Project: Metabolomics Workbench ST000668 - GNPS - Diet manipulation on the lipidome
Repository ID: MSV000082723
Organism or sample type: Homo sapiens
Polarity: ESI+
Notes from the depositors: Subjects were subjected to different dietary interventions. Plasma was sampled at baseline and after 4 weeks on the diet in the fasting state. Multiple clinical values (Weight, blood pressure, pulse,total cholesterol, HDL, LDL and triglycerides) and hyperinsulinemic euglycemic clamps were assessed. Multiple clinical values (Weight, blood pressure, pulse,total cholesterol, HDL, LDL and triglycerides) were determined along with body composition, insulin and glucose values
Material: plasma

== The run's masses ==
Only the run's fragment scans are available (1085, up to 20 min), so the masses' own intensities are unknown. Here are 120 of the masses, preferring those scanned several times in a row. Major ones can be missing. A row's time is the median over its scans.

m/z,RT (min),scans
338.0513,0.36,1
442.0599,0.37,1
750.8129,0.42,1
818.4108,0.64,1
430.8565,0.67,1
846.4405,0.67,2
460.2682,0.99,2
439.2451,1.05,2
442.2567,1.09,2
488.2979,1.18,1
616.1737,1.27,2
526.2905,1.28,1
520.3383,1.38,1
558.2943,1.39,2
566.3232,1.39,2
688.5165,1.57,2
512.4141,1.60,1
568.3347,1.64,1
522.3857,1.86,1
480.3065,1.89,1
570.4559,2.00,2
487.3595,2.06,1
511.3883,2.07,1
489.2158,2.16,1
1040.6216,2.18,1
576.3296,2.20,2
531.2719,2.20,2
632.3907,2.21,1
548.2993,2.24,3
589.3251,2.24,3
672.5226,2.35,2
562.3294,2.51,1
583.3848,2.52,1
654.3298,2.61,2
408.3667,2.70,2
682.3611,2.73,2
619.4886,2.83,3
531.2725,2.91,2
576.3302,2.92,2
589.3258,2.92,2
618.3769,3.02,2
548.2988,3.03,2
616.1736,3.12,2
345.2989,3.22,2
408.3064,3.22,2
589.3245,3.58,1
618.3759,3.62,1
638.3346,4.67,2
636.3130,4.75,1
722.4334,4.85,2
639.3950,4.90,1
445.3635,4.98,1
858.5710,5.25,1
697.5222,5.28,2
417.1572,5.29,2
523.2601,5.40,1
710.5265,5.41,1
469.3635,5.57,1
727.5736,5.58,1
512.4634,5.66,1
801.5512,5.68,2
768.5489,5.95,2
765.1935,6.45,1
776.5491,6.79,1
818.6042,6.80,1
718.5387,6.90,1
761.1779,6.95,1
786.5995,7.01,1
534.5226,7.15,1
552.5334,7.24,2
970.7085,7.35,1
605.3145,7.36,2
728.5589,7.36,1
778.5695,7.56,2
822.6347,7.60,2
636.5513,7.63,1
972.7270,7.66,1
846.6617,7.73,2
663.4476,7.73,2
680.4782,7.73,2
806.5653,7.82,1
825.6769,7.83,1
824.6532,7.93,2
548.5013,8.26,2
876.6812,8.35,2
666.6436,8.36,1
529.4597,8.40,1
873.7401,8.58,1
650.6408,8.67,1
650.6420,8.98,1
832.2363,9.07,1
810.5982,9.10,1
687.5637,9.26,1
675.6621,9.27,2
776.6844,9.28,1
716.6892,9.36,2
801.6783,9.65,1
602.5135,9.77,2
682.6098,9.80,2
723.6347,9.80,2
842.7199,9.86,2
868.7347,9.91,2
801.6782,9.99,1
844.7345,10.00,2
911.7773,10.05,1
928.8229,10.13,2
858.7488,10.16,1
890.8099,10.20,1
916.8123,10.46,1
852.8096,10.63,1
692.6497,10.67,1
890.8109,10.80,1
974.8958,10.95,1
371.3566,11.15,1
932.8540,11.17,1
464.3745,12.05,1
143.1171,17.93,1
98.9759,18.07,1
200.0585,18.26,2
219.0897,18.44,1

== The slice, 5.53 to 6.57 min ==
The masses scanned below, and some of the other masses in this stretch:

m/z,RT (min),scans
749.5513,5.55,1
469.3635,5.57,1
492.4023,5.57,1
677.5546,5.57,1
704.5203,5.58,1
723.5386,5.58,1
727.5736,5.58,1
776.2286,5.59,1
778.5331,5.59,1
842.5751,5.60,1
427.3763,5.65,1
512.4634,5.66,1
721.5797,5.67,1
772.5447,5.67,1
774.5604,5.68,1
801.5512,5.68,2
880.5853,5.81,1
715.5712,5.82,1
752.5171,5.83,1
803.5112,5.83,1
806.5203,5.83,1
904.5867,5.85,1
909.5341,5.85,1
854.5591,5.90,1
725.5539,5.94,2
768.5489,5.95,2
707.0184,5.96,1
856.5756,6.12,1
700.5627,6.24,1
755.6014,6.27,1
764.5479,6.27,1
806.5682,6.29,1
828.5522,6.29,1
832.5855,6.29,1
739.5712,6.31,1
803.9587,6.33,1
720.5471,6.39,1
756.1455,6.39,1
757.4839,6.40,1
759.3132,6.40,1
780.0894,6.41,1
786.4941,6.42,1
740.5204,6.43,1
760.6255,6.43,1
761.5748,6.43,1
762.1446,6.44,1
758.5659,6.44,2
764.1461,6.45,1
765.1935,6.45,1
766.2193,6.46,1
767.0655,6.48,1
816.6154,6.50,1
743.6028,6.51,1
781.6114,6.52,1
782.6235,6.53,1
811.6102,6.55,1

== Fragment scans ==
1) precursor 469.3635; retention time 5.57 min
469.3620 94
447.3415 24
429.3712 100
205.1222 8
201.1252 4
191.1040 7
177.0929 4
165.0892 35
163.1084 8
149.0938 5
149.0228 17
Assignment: Likely formula C29H50O3 ([M+Na]+, ion C29H50NaO3+). Confidence 0.83.
Annotated peaks:
- 469.3620 = C29H50NaO3+ (precursor)
- 205.1222 = C13H17O2+
- 191.1040 = C10H16NaO2+
- 165.0892 = C10H13O2+
- 163.1084 = C9H16NaO+
- 149.0938 = C8H14NaO+
Possible structures for C29H50O3 [M+Na]+ (probability):
- Cc1c(O)c(C)c2c(c1CO)OC(C)(CCCC(C)CCCC(C)CCCC(C)C)CC2: 0.15
- 13-hydroxy-alpha-tocopherol, Cc1c(C)c2c(c(C)c1O)CCC(C)(CCCC(C)CCCC(C)CCCC(C)CO)O2: 0.10
- Tocopherylquinone, CC1=C(C)C(=O)C(CCC(C)(O)CCCC(C)CCCC(C)CCCC(C)C)=C(C)C1=O: 0.09
- Cc1c(C)c2c(c(C)c1O)CCC(C)(CCCC(C)CCCC(C)CCCC(C)(C)O)O2: 0.07
- not listed: 0.59

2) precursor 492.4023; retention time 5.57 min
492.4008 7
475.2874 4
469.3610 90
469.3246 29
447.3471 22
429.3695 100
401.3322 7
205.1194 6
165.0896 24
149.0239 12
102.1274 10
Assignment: Likely formula C30H50O4 ([M+NH4]+, ion C30H54NO4+). This scan alone may not settle the call. Confidence 0.78.
Annotated peaks:
- 492.4008 = C30H54NO4+ (precursor)
- 447.3471 = C28H47O4+ loss of C2H7N
- 429.3695 = C29H49O2+ loss of CH5NO2
- 165.0896 = C10H13O2+

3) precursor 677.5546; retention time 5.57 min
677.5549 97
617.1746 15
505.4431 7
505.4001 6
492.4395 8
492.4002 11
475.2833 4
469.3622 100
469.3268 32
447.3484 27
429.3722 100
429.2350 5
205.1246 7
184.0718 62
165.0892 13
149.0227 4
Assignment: SM 32:0;O2, C37H77N2O6P, [M+H]+; sphingomyelin by its class-specific fragments. Sum composition; the individual chains are not resolved.
Annotated peaks:
- 677.5549 = C37H78N2O6P+ (precursor)
- 505.4001 = C28H58O5P+
- 469.3622 = C24H54O6P+
- 184.0718 = C5H15NO4P+
- 165.0892 = C10H13O2+
- 149.0227 = C8H5O3+

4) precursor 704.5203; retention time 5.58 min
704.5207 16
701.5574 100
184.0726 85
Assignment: Lipid: PC 30:1 (C38H74NO8P, [M+H]+).
Annotated peaks:
- 704.5207 = C38H75NO8P+ (precursor)
- 184.0726 = C5H15NO4P+

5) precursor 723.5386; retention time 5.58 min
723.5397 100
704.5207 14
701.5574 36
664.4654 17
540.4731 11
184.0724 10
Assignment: Composition C39H77N2NaO6P+; not identified further. Confidence 0.97. Class: Sphingolipids.
Annotated peaks:
- 723.5397 = C39H77N2NaO6P+ (precursor)
- 664.4654 = C36H68NNaO6P+ loss of C3H9N

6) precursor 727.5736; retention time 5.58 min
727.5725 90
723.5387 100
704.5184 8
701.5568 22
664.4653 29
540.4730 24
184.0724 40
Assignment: Ion formula probably C41H80N2O6P+. This scan alone may not settle the call.

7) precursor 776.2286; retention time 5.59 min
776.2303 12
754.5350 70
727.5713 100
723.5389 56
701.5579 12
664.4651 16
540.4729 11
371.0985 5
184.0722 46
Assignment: Reads as siloxane background ion. This scan alone may not settle the call. Confidence 0.93.

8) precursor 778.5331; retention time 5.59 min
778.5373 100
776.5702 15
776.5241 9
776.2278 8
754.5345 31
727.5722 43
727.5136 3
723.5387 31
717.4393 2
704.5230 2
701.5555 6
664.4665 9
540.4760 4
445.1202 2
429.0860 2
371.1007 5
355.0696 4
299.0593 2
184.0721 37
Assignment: PC 36:6, C44H76NO8P, [M+H]+; phosphatidylcholine by its class-specific fragments.
Annotated peaks:
- 778.5373 = C44H77NO8P+ (precursor)
- 664.4665 = C38H67NO6P+
- 540.4760 = C36H62NO2+
- 371.1007 = C20H20O5P+
- 355.0696 = C19H16O5P+
- 184.0721 = C5H15NO4P+

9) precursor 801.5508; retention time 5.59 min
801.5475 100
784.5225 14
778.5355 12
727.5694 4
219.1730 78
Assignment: [M+NH4]+ of C48H69N3O6; best candidate, uncertain: Irganox 3114, CC(C)(C)c1cc(Cn2c(=O)n(Cc3cc(C(C)(C)C)c(O)c(C(C)(C)C)c3)c(=O)n(Cc3cc(C(C)(C)C)c(O)c(C(C)(C)C)c3)c2=O)cc(C(C)(C)C)c1O. Confidence 0.63. Class: Benzene and substituted derivatives.
Annotated peaks:
- 801.5475 = C48H73N4O6+ (precursor)
- 784.5225 = C48H70N3O6+ loss of NH3
- 219.1730 = C15H23O+
Possible structures for C48H69N3O6 [M+NH4]+ (probability):
- Irganox 3114, CC(C)(C)c1cc(Cn2c(=O)n(Cc3cc(C(C)(C)C)c(O)c(C(C)(C)C)c3)c(=O)n(Cc3cc(C(C)(C)C)c(O)c(C(C)(C)C)c3)c2=O)cc(C(C)(C)C)c1O: 0.63
- not listed: 0.37

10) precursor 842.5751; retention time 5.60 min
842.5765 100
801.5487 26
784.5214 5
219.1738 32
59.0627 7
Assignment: Ion formula probably C50H76N5O6+. Another ion of the same compound would help confirm this. Confidence 0.84.
Annotated peaks:
- 842.5765 = C50H76N5O6+ (precursor)
- 801.5487 = C48H73N4O6+ loss of C2H3N
- 784.5214 = C48H70N3O6+ loss of C2H6N2
- 219.1738 = C15H23O+

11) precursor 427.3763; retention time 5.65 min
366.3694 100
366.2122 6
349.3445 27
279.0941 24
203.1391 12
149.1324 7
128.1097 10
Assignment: Composition C26H51O4+; not identified further. This scan alone may not settle the call.

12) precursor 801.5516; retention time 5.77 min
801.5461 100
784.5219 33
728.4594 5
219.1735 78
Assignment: [M+NH4]+ of C48H69N3O6; best candidate, uncertain: Irganox 3114, CC(C)(C)c1cc(Cn2c(=O)n(Cc3cc(C(C)(C)C)c(O)c(C(C)(C)C)c3)c(=O)n(Cc3cc(C(C)(C)C)c(O)c(C(C)(C)C)c3)c2=O)cc(C(C)(C)C)c1O. Confidence 0.66. Class: Benzene and substituted derivatives.
Annotated peaks:
- 801.5461 = C48H73N4O6+ (precursor)
- 784.5219 = C48H70N3O6+ loss of NH3
- 728.4594 = C44H62N3O6+ loss of C4H11N
- 219.1735 = C15H23O+
Possible structures for C48H69N3O6 [M+NH4]+ (probability):
- Irganox 3114, CC(C)(C)c1cc(Cn2c(=O)n(Cc3cc(C(C)(C)C)c(O)c(C(C)(C)C)c3)c(=O)n(Cc3cc(C(C)(C)C)c(O)c(C(C)(C)C)c3)c2=O)cc(C(C)(C)C)c1O: 0.66
- not listed: 0.34

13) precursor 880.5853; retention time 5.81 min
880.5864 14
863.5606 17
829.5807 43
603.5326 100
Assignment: Lipid: PI 36:2 (C45H83O13P, [M+NH4]+).
Annotated peaks:
- 880.5864 = C45H87NO13P+ (precursor)
- 863.5606 = C45H84O13P+ loss of NH3
- 603.5326 = C39H71O4+

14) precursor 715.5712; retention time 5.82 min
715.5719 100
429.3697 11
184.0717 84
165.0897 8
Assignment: Level 3: SM 35:2;O2 | C40H79N2O6P | [M+H]+. Sum composition; the individual chains are not resolved.
Annotated peaks:
- 715.5719 = C40H80N2O6P+ (precursor)
- 184.0717 = C5H15NO4P+
- 165.0897 = C10H13O2+

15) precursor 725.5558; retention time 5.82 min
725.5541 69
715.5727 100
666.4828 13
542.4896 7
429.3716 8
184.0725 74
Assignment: Ion formula probably C41H78N2O6P+.

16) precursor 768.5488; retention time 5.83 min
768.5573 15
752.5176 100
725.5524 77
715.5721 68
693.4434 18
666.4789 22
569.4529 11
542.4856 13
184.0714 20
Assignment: Ion formula probably C43H79NO8P+. This scan alone may not settle the call. Confidence 0.62.
Annotated peaks:
- 768.5573 = C43H79NO8P+ (precursor)
- 752.5176 = C42H75NO8P+ loss of CH4
- 666.4789 = C38H69NO6P+
- 184.0714 = C5H15NO4P+

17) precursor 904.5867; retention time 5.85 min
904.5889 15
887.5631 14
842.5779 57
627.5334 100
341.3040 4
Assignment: PI 38:4, C47H83O13P, [M+NH4]+; phosphatidylinositol by its class-specific fragments.
Annotated peaks:
- 904.5889 = C47H87NO13P+ (precursor)
- 887.5631 = C47H84O13P+ loss of NH3
- 627.5334 = C41H71O4+
- 341.3040 = C21H41O3+

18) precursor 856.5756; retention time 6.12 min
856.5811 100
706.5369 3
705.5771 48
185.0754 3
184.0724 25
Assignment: Ion formula probably C50H83NO8P+. This scan alone may not settle the call. Confidence 0.54.
Annotated peaks:
- 856.5811 = C50H83NO8P+ (precursor)
- 705.5771 = C47H77O4+
- 184.0724 = C5H15NO4P+

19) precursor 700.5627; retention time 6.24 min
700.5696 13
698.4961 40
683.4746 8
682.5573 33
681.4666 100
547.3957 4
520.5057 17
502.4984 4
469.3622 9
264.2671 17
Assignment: Ion formula probably C40H79NO6P+. Another ion of the same compound would help confirm this. Much of the strong signal is not assigned to this ion.

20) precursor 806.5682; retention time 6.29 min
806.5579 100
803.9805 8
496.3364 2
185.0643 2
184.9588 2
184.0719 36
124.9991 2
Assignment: Lipid: PC 38:6 (C46H80NO8P, [M+H]+).
Annotated peaks:
- 806.5579 = C46H81NO8P+ (precursor)
- 496.3364 = C24H51NO7P+
- 184.0719 = C5H15NO4P+
- 124.9991 = C2H6O4P+

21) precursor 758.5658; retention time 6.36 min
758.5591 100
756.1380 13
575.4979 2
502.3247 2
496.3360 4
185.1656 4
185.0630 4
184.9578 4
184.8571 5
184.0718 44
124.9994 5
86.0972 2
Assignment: Lipid: PC 34:2 (C42H80NO8P, [M+H]+).
Annotated peaks:
- 758.5591 = C42H81NO8P+ (precursor)
- 575.4979 = C37H67O4+
- 502.3247 = C26H49NO6P+
- 496.3360 = C24H51NO7P+
- 184.0718 = C5H15NO4P+
- 124.9994 = C2H6O4P+
- 86.0972 = C5H12N+

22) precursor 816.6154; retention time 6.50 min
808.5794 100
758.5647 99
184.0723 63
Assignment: Ion formula probably C45H87NO9P+. This scan alone may not settle the call. Confidence 0.57.
Annotated peaks:
- 758.5647 = C42H81NO8P+ loss of C3H6O
- 184.0723 = C5H15NO4P+

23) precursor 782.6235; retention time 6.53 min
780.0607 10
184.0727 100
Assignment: A weak lead: SM 40:4;O2, C45H85N2O6P, [M+H]+. What was isolated is the M+1 isotope of that ion. Confidence 0.59.

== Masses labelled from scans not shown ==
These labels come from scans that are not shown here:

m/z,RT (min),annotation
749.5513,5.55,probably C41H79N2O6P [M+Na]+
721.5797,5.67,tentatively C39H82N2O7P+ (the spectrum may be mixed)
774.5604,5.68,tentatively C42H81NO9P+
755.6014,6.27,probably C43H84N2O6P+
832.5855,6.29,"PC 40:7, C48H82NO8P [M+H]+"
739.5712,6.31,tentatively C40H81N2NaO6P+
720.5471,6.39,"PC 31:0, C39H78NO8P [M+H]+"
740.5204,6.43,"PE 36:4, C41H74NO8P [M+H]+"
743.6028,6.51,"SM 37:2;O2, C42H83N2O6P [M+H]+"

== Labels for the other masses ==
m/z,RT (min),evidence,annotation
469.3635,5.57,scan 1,probably C29H50O3 [M+Na]+
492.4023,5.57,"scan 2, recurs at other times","probably C30H50O4 [M+NH4]+ (perhaps background, or a peak's tail)"
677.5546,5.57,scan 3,"SM 32:0;O2, C37H77N2O6P [M+H]+"
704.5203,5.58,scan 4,"PC 30:1, C38H74NO8P [M+H]+"
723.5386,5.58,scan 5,C39H77N2NaO6P+
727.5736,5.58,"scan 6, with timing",probably [M+H]+ of the molecule that gives 749.5513 (C41H79N2O6P)
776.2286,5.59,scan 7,probably a siloxane background ion
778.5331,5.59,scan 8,"PC 36:6, C44H76NO8P [M+H]+"
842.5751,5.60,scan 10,tentatively C50H76N5O6+
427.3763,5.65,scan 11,probably C26H51O4+
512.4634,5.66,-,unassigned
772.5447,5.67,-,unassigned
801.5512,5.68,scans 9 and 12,"tentatively Irganox 3114, C48H69N3O6 [M+NH4]+, usually a lab contaminant"
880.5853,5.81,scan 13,"PI 36:2, C45H83O13P [M+NH4]+"
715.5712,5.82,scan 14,"SM 35:2;O2, C40H79N2O6P [M+H]+"
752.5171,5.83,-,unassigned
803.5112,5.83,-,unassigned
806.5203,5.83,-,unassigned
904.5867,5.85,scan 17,"PI 38:4, C47H83O13P [M+NH4]+"
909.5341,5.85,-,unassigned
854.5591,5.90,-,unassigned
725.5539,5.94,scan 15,tentatively C41H78N2O6P+
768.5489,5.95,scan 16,tentatively C43H79NO8P+
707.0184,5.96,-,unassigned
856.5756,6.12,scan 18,tentatively C50H83NO8P+
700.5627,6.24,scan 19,tentatively C40H79NO6P+ (the spectrum may be mixed)
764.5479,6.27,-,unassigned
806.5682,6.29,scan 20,"PC 38:6, C46H80NO8P [M+H]+"
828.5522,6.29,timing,probably [M+Na]+ of the molecule that gives 806.5682 (PC 38:6)
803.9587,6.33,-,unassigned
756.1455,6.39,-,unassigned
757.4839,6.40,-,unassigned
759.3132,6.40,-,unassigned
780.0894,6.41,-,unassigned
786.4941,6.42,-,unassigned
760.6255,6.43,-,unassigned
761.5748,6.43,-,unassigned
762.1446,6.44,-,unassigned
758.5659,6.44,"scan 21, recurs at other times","PC 34:2, C42H80NO8P [M+H]+ (perhaps background, or a peak's tail)"
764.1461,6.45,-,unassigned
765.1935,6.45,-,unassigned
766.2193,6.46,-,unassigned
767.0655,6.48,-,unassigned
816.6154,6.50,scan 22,tentatively C45H87NO9P+
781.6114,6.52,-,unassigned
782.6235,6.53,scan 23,perhaps an isotope peak of C45H86N2O6P+
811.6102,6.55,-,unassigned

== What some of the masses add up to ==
- At 5.55 min, 2 masses probably come from one molecule, C41H79N2O6P: 749.5513 [M+Na]+ and 727.5736 [M+H]+.
- At 6.29 min, 2 masses probably come from one molecule, PC 38:6 (C46H80NO8P): 806.5682 [M+H]+ and 828.5522 [M+Na]+.